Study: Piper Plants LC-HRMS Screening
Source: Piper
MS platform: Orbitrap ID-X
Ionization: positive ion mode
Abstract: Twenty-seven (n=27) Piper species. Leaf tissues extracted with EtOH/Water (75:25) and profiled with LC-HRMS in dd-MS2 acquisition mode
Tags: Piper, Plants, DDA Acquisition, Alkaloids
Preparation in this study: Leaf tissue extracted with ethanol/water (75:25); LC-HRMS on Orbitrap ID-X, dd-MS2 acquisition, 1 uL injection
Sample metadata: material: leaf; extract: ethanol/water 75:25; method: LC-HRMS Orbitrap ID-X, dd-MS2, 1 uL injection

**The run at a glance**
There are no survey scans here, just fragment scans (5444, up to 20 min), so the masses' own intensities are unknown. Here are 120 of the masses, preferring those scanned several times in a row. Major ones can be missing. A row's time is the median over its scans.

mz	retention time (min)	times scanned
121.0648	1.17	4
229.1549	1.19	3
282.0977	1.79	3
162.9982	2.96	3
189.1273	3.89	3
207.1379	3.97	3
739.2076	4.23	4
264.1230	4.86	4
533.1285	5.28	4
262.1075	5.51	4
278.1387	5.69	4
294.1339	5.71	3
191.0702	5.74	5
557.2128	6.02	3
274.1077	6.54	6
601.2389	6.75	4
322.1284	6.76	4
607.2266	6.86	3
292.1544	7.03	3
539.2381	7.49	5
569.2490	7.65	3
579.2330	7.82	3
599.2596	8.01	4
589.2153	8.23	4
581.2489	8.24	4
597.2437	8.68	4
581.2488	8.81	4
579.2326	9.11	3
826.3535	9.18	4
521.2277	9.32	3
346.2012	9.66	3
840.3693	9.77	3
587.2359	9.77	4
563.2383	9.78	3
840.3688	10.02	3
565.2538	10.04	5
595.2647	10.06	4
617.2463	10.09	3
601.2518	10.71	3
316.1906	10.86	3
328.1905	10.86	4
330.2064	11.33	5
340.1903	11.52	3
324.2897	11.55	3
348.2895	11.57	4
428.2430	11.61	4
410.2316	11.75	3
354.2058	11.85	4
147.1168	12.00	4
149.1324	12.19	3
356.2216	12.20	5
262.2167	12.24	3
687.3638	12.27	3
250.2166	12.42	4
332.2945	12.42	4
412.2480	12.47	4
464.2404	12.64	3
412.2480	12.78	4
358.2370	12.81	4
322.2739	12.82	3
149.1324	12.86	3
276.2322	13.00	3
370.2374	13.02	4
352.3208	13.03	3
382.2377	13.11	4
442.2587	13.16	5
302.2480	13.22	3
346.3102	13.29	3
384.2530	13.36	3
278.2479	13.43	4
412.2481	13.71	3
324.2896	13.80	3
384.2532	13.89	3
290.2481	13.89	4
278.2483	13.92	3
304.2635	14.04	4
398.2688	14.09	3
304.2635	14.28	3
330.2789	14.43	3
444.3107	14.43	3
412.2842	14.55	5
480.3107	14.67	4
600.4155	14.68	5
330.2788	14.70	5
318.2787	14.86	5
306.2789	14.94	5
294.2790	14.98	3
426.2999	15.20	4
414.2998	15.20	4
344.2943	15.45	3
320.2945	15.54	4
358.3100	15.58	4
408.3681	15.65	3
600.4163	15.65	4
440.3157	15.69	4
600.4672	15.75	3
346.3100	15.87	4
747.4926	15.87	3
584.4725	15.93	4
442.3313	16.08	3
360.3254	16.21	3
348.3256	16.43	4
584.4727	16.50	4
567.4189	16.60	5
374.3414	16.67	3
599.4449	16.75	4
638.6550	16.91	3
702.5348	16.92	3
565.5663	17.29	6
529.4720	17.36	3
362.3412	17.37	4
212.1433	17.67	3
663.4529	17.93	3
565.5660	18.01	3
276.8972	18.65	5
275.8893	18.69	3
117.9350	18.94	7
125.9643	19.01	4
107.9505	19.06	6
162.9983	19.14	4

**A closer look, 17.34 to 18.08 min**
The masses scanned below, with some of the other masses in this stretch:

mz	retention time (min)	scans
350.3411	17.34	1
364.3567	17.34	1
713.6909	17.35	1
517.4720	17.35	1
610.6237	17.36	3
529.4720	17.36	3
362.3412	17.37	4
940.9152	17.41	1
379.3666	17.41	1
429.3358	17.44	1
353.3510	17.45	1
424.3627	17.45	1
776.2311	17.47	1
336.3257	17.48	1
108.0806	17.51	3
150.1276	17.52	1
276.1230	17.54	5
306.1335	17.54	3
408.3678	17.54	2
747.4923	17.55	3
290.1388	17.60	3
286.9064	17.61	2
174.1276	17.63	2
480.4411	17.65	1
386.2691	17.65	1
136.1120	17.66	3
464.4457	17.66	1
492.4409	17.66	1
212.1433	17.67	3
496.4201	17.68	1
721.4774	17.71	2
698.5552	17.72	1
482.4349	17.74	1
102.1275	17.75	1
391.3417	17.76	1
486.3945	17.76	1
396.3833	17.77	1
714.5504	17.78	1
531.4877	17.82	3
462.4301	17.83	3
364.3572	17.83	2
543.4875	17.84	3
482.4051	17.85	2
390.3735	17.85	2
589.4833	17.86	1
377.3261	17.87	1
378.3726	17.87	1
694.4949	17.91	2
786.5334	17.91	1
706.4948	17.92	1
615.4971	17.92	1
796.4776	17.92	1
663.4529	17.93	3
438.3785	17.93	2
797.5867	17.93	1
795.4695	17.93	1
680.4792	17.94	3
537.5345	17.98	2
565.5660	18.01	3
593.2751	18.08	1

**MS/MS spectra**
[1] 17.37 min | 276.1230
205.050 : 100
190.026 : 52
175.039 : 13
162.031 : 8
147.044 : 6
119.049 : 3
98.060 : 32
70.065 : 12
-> Likely formula C15H17NO4 ([M+H]+, ion C15H18NO4+). Confidence 0.99.
Ranked candidates for C15H17NO4 [M+H]+:
COc1cc2c(cc1C=CC(=O)N1CCCC1)OCO2: 0.49
COc1cc(C=CC(=O)N2CCCC2)cc2c1OCO2: 0.05
none of these: 0.46
Fragment ions:
70.065 = C4H8N+
98.060 = C5H8NO+
147.044 = C9H7O2+
175.039 = C10H7O3+
190.026 = C10H6O4+•
205.050 = C11H9O4+

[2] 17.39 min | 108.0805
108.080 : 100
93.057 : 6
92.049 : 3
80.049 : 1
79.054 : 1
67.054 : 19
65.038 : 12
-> The ion is C7H10N+. Confidence 1.00. Class: Pyridines and derivatives.
Fragment ions:
65.038 = C5H5+
67.054 = C5H7+
79.054 = C6H7+
80.049 = C5H6N+
92.049 = C6H6N+
93.057 = C6H7N+•
108.080 = C7H10N+ precursor

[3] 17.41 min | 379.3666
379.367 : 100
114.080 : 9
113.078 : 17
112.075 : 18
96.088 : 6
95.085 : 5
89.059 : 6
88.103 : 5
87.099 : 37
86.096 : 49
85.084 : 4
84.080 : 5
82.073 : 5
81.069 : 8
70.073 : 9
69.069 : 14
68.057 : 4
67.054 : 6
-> Fragments with one fitting formula: 112.075 C6H10NO+, 95.085 C7H11+, 89.059 C4H9O2+, 86.096 C5H12N+, 84.080 C5H10N+, 81.069 C6H9+, 69.069 C5H9+, 67.054 C5H7+. Commonly read as 86.096 (leucine or isoleucine immonium), though other structures fit.

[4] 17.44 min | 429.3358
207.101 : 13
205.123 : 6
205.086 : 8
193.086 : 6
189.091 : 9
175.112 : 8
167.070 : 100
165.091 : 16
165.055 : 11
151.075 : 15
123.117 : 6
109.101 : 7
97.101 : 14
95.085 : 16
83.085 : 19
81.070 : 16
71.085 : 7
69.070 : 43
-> The ion is C28H45O3+. Confidence 0.99. Class: Prenol lipids.
Fragment ions:
69.070 = C5H9+
71.085 = C5H11+
81.070 = C6H9+
83.085 = C6H11+
95.085 = C7H11+
97.101 = C7H13+
109.101 = C8H13+
123.117 = C9H15+
151.075 = C9H11O2+
165.055 = C9H9O3+
165.091 = C10H13O2+
167.070 = C9H11O3+
175.112 = C12H15O+
189.091 = C12H13O2+
193.086 = C11H13O3+
205.086 = C12H13O3+
205.123 = C13H17O2+
207.101 = C12H15O3+

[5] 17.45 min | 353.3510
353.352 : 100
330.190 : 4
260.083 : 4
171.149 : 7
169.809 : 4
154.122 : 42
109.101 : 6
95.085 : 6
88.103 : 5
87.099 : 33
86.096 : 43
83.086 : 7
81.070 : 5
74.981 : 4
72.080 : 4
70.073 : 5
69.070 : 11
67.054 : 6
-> Fragments with one fitting formula: 171.149 C9H19N2O+, 154.122 C9H16NO+, 109.101 C8H13+, 95.085 C7H11+, 86.096 C5H12N+, 83.086 C6H11+, 81.070 C6H9+, 72.080 C4H10N+, 69.070 C5H9+, 67.054 C5H7+. Commonly read as 86.096 (leucine or isoleucine immonium), though other structures fit.

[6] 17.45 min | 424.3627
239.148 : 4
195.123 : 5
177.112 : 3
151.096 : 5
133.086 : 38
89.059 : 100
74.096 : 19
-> [M+NH4]+ of C22H46O6; a weak lead is Laureth-5, CCCCCCCCCCCCOCCOCCOCCOCCOCCO or something close to it. Confidence 0.56. Class: Organooxygen compounds.
Fragment ions:
151.096 = C6H15O4+
195.123 = C8H19O5+

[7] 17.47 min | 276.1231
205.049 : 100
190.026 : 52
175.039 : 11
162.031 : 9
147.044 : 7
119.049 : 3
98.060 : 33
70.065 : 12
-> Likely formula C15H17NO4 ([M+H]+, ion C15H18NO4+). Confidence 0.99.
Ranked candidates for C15H17NO4 [M+H]+:
COc1cc2c(cc1C=CC(=O)N1CCCC1)OCO2: 0.49
COc1cc(C=CC(=O)N2CCCC2)cc2c1OCO2: 0.05
none of these: 0.46
Fragment ions:
70.065 = C4H8N+
98.060 = C5H8NO+
147.044 = C9H7O2+
175.039 = C10H7O3+
190.026 = C10H6O4+•
205.049 = C11H9O4+

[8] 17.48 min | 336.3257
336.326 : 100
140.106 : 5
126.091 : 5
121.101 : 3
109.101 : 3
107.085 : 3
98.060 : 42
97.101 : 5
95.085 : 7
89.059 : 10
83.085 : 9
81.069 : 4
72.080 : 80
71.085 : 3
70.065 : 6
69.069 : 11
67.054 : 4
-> Likely formula C22H41NO ([M+H]+, ion C22H42NO+). Confidence 0.92. Class: Pyrrolidines.
Fragment ions:
67.054 = C5H7+
69.069 = C5H9+
70.065 = C4H8N+
71.085 = C5H11+
72.080 = C4H10N+
81.069 = C6H9+
83.085 = C6H11+
95.085 = C7H11+
97.101 = C7H13+
98.060 = C5H8NO+
126.091 = C7H12NO+
140.106 = C8H14NO+
336.326 = C22H42NO+ precursor

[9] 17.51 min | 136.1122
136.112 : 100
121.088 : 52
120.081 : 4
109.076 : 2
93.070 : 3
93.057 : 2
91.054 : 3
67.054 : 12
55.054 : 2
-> The ion is C9H14N+. Confidence 1.00.
Fragment ions:
55.054 = C4H7+
67.054 = C5H7+
91.054 = C7H7+
93.070 = C7H9+
120.081 = C8H10N+
121.088 = C8H11N+•
136.112 = C9H14N+ precursor

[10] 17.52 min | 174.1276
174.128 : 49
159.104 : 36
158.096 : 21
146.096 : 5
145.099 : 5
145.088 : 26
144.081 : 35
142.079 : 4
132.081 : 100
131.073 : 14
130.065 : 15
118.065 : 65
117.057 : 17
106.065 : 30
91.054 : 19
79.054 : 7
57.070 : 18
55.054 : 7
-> C12H15N, seen as [M+H]+. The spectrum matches 2,2,4-Trimethyl-1,2-dihydroquinoline, c1ccc2c(c1)C(C)=CC(C)(C)N2 (MSI level 2). Class: Quinolines and derivatives.
Fragment ions:
57.070 = C4H9+
79.054 = C6H7+
91.054 = C7H7+
106.065 = C7H8N+
117.057 = C8H7N+•
118.065 = C8H8N+
130.065 = C9H8N+
131.073 = C9H9N+•
132.081 = C9H10N+
144.081 = C10H10N+
145.088 = C10H11N+•
146.096 = C10H12N+
158.096 = C11H12N+
159.104 = C11H13N+•
174.128 = C12H16N+ precursor

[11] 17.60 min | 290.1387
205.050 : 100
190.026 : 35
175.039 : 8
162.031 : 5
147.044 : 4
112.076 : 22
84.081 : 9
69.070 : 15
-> [M+H]+ of C16H19NO4; a weak lead is COc1cc2c(cc1C=CC(=O)N1CCCCC1)OCO2 or something close to it. Confidence 0.52.
Ranked candidates for C16H19NO4 [M+H]+:
COc1cc2c(cc1C=CC(=O)N1CCCCC1)OCO2: 0.40
COc1cc(C=CC(=O)N2CCCCC2)cc2c1OCO2: 0.04
none of these: 0.56
Fragment ions:
69.070 = C5H9+
84.081 = C5H10N+
112.076 = C6H10NO+
147.044 = C9H7O2+
175.039 = C10H7O3+
190.026 = C10H6O4+•
205.050 = C11H9O4+

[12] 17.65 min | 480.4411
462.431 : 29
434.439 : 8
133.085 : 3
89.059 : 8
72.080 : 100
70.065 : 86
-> The ion is C30H58NO3+. Confidence 0.95.
Fragment ions:
70.065 = C4H8N+
72.080 = C4H10N+
462.431 = C30H56NO2+

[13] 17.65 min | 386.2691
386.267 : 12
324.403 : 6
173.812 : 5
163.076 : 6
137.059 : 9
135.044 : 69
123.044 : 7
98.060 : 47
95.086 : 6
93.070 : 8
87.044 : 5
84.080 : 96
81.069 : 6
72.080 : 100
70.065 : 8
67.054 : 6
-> [M+H]+ of C24H35NO3; a weak lead is O=C(CCCCCCCCCCC=Cc1ccc2c(c1)OCO2)N1CCCC1 or something close to it. Confidence 0.52. Class: Benzodioxoles.
Ranked candidates for C24H35NO3 [M+H]+:
O=C(CCCCCCCCCCC=Cc1ccc2c(c1)OCO2)N1CCCC1: 0.32
none of these: 0.68
Fragment ions:
67.054 = C5H7+
70.065 = C4H8N+
72.080 = C4H10N+
81.069 = C6H9+
84.080 = C5H10N+
87.044 = C4H7O2+
93.070 = C7H9+
95.086 = C7H11+
98.060 = C5H8NO+
123.044 = C7H7O2+
135.044 = C8H7O2+
137.059 = C8H9O2+
163.076 = C10H11O2+
386.267 = C24H36NO3+ precursor

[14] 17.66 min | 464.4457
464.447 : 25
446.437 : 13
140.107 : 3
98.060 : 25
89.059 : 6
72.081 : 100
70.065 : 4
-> Ion formula probably C30H58NO2+. Confidence 0.70.
Fragment ions:
70.065 = C4H8N+
72.081 = C4H10N+
98.060 = C5H8NO+
464.447 = C30H58NO2+ precursor

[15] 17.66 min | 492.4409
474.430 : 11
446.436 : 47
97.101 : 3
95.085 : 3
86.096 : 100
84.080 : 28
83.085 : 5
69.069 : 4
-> A weak lead: FA 26:2;O2 amide of piperidine, C31H57NO3, [M+H]+. Confidence 0.60.
Fragment ions:
83.085 = C6H11+
84.080 = C5H10N+
86.096 = C5H12N+
446.436 = C30H56NO+
474.430 = C31H56NO2+

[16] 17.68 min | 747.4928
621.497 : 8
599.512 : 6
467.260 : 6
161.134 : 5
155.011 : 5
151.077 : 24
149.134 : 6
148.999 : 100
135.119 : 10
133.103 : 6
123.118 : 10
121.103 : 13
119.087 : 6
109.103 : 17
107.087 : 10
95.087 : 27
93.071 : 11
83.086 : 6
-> The ion is C41H73NaO8P+. This ion alone may not settle the call.

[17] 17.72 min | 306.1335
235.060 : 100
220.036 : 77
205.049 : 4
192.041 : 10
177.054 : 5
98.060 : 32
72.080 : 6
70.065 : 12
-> [M+H]+ of C16H19NO5; a weak lead is COc1c(C=CC(=O)N2CCCC2)cc2c(c1OC)OCO2 or something close to it. Confidence 0.51.
Ranked candidates for C16H19NO5 [M+H]+:
COc1c(C=CC(=O)N2CCCC2)cc2c(c1OC)OCO2: 0.29
COc1cc(C=CC(=O)N2CCCC2)c(OC)c2c1OCO2: 0.29
none of these: 0.42
Fragment ions:
70.065 = C4H8N+
72.080 = C4H10N+
98.060 = C5H8NO+
177.054 = C10H9O3+
192.041 = C10H8O4+•
220.036 = C11H8O5+•
235.060 = C12H11O5+

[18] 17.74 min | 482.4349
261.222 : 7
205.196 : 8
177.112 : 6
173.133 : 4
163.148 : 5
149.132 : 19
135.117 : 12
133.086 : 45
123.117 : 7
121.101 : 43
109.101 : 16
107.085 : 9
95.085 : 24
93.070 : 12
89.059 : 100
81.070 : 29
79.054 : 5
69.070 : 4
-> Fragments with one fitting formula: 149.132 C11H17+, 135.117 C10H15+, 133.086 C6H13O3+, 123.117 C9H15+, 121.101 C9H13+, 109.101 C8H13+, 107.085 C8H11+, 95.085 C7H11+, 93.070 C7H9+, 89.059 C4H9O2+, 81.070 C6H9+. Commonly read as 133.086 (polyethylene glycol unit), 89.059 (polyethylene glycol unit), though other structures fit.

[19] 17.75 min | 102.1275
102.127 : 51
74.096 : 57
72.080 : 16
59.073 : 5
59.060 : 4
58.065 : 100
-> The ion is C6H16N+. Confidence 1.00. Class: Organonitrogen compounds.
Fragment ions:
58.065 = C3H8N+
72.080 = C4H10N+
74.096 = C4H12N+
102.127 = C6H16N+ precursor

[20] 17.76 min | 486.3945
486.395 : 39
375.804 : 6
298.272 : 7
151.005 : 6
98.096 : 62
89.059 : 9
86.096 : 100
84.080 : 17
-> Ion formula probably C31H52NO3+. Confidence 0.63.
Ranked candidates for C31H51NO3 [M+H]+:
CC12CCC3C(C(CCCCCCC(=O)N4CCCCC4)CC4CC(=O)CCC43C)C1CCC2O: 0.12
none of these: 0.88
Fragment ions:
84.080 = C5H10N+
86.096 = C5H12N+
98.096 = C6H12N+
486.395 = C31H52NO3+ precursor

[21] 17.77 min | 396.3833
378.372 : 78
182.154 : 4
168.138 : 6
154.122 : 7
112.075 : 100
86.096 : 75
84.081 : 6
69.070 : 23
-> Likely formula C25H49NO2 ([M+H]+, ion C25H50NO2+). Confidence 0.99.
Ranked candidates for C25H49NO2 [M+H]+:
CCCCCCCCCCCCCCCCCC(O)CC(=O)N1CCCCC1 (in silico): 0.18
none of these: 0.82
Fragment ions:
69.070 = C5H9+
84.081 = C5H10N+
86.096 = C5H12N+
112.075 = C6H10NO+
154.122 = C9H16NO+
168.138 = C10H18NO+
378.372 = C25H48NO+

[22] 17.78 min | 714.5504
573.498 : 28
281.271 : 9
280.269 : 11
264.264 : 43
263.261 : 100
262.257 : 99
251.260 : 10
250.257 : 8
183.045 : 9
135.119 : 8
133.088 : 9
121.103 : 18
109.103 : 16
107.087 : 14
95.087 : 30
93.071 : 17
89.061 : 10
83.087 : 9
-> Probably HexCer 34:2;O3, C40H75NO9, as [M+H]+.

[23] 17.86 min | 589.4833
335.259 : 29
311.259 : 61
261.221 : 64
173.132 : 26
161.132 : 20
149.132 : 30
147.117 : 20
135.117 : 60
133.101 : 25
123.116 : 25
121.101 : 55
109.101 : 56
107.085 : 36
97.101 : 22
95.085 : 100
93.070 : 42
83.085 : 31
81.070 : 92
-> Likely formula C37H64O5 ([M+H]+, ion C37H65O5+). Confidence 0.93. Class: Glycerolipids.
Fragment ions:
81.070 = C6H9+
83.085 = C6H11+
93.070 = C7H9+
95.085 = C7H11+
97.101 = C7H13+
107.085 = C8H11+
109.101 = C8H13+
121.101 = C9H13+
123.116 = C9H15+
133.101 = C10H13+
135.117 = C10H15+
147.117 = C11H15+
149.132 = C11H17+
161.132 = C12H17+
173.132 = C13H17+
261.221 = C18H29O+

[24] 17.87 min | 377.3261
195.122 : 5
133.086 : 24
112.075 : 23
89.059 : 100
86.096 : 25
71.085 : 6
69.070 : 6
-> Fragments with one fitting formula: 133.086 C6H13O3+, 112.075 C6H10NO+, 89.059 C4H9O2+, 86.096 C5H12N+, 71.085 C5H11+, 69.070 C5H9+. Commonly read as 133.086 (polyethylene glycol unit), 89.059 (polyethylene glycol unit), 86.096 (leucine or isoleucine immonium), though other structures fit.

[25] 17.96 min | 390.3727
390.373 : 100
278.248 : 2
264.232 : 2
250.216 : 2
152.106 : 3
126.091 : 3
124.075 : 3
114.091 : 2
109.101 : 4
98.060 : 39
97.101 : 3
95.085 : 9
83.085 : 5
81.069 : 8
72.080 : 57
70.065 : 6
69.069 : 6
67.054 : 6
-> Likely formula C26H47NO ([M+H]+, ion C26H48NO+). Confidence 0.97. Class: Pyrrolidines.
Fragment ions:
67.054 = C5H7+
69.069 = C5H9+
70.065 = C4H8N+
72.080 = C4H10N+
81.069 = C6H9+
83.085 = C6H11+
95.085 = C7H11+
97.101 = C7H13+
98.060 = C5H8NO+
109.101 = C8H13+
114.091 = C6H12NO+
124.075 = C7H10NO+
126.091 = C7H12NO+
152.106 = C9H14NO+
278.248 = C18H32NO+
390.373 = C26H48NO+ precursor

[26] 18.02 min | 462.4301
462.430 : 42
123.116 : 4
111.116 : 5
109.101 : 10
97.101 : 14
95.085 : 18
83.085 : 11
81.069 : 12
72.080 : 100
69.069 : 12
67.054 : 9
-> A weak lead: FA 26:2;O amide of pyrrolidine, C30H55NO2, [M+H]+. Confidence 0.69.
Fragment ions:
67.054 = C5H7+
69.069 = C5H9+
72.080 = C4H10N+
81.069 = C6H9+
83.085 = C6H11+
95.085 = C7H11+
97.101 = C7H13+
109.101 = C8H13+
111.116 = C8H15+
123.116 = C9H15+
462.430 = C30H56NO2+ precursor

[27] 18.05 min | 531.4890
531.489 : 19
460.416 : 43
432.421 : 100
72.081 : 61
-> Ion formula probably C34H63N2O2+.

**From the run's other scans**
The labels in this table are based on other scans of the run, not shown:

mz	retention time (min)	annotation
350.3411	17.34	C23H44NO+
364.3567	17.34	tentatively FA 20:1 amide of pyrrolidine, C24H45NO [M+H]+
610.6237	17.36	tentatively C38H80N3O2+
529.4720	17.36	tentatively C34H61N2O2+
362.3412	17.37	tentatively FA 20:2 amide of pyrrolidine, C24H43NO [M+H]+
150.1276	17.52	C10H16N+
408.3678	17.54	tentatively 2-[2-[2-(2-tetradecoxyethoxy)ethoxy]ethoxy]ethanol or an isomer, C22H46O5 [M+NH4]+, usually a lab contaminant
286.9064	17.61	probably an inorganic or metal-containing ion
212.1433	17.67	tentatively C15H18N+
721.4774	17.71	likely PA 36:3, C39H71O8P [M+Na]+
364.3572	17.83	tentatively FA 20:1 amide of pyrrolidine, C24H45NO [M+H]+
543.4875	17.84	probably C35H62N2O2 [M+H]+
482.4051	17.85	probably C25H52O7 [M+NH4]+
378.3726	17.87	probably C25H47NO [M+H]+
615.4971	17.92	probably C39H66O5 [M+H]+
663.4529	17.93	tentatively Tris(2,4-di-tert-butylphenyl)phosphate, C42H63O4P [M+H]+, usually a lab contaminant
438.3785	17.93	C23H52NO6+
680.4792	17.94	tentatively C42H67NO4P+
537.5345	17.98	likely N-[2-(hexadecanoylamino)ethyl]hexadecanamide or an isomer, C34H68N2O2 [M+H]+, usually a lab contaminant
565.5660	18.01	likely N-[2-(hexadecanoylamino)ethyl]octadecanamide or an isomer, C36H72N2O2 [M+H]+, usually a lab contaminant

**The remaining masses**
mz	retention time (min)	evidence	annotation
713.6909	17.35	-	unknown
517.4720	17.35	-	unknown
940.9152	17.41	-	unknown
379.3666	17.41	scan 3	unknown
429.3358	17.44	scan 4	C28H45O3+
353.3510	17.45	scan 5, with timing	probably [M+NH4]+ of the molecule that gives 336.3257 (C22H41NO)
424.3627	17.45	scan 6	tentatively Laureth-5 or an isomer, C22H46O6 [M+NH4]+, usually a lab contaminant
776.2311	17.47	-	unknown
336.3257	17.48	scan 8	probably C22H41NO [M+H]+
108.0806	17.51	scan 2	C7H10N+
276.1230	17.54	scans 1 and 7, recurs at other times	probably C15H17NO4 [M+H]+ (perhaps background, or a peak's tail)
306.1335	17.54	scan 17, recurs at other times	tentatively COc1c(C=CC(=O)N2CCCC2)cc2c(c1OC)OCO2 or an isomer, C16H19NO5 [M+H]+ (perhaps background, or a peak's tail)
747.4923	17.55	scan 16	probably C41H73NaO8P+
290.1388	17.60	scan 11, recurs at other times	tentatively COc1cc2c(cc1C=CC(=O)N1CCCCC1)OCO2 or an isomer, C16H19NO4 [M+H]+ (perhaps background, or a peak's tail)
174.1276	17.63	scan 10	putatively 2,2,4-Trimethyl-1,2-dihydroquinoline, C12H15N [M+H]+, usually a lab contaminant
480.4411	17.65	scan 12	C30H58NO3+
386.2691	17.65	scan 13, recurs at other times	tentatively O=C(CCCCCCCCCCC=Cc1ccc2c(c1)OCO2)N1CCCC1 or an isomer, C24H35NO3 [M+H]+ (perhaps background, or a peak's tail)
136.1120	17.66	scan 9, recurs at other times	C9H14N+ (perhaps background, or a peak's tail)
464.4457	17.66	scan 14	tentatively C30H58NO2+
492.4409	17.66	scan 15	tentatively FA 26:2;O2 amide of piperidine, C31H57NO3 [M+H]+
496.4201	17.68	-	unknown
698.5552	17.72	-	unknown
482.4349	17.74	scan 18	unknown
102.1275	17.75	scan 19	C6H16N+
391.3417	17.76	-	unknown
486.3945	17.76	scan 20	tentatively C31H52NO3+
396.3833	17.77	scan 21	probably C25H49NO2 [M+H]+
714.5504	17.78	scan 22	likely HexCer 34:2;O3, C40H75NO9 [M+H]+
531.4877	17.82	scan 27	tentatively C34H63N2O2+
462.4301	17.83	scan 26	tentatively FA 26:2;O amide of pyrrolidine, C30H55NO2 [M+H]+
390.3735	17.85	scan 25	probably C26H47NO [M+H]+
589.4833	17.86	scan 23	probably C37H64O5 [M+H]+
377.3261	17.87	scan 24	unknown
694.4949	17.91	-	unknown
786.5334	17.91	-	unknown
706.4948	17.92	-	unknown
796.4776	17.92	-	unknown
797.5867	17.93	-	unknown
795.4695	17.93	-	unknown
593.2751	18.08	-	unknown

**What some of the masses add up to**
- At 17.48 min, 2 masses probably come from one molecule, C22H41NO: 336.3257 [M+H]+ and 353.3510 [M+NH4]+.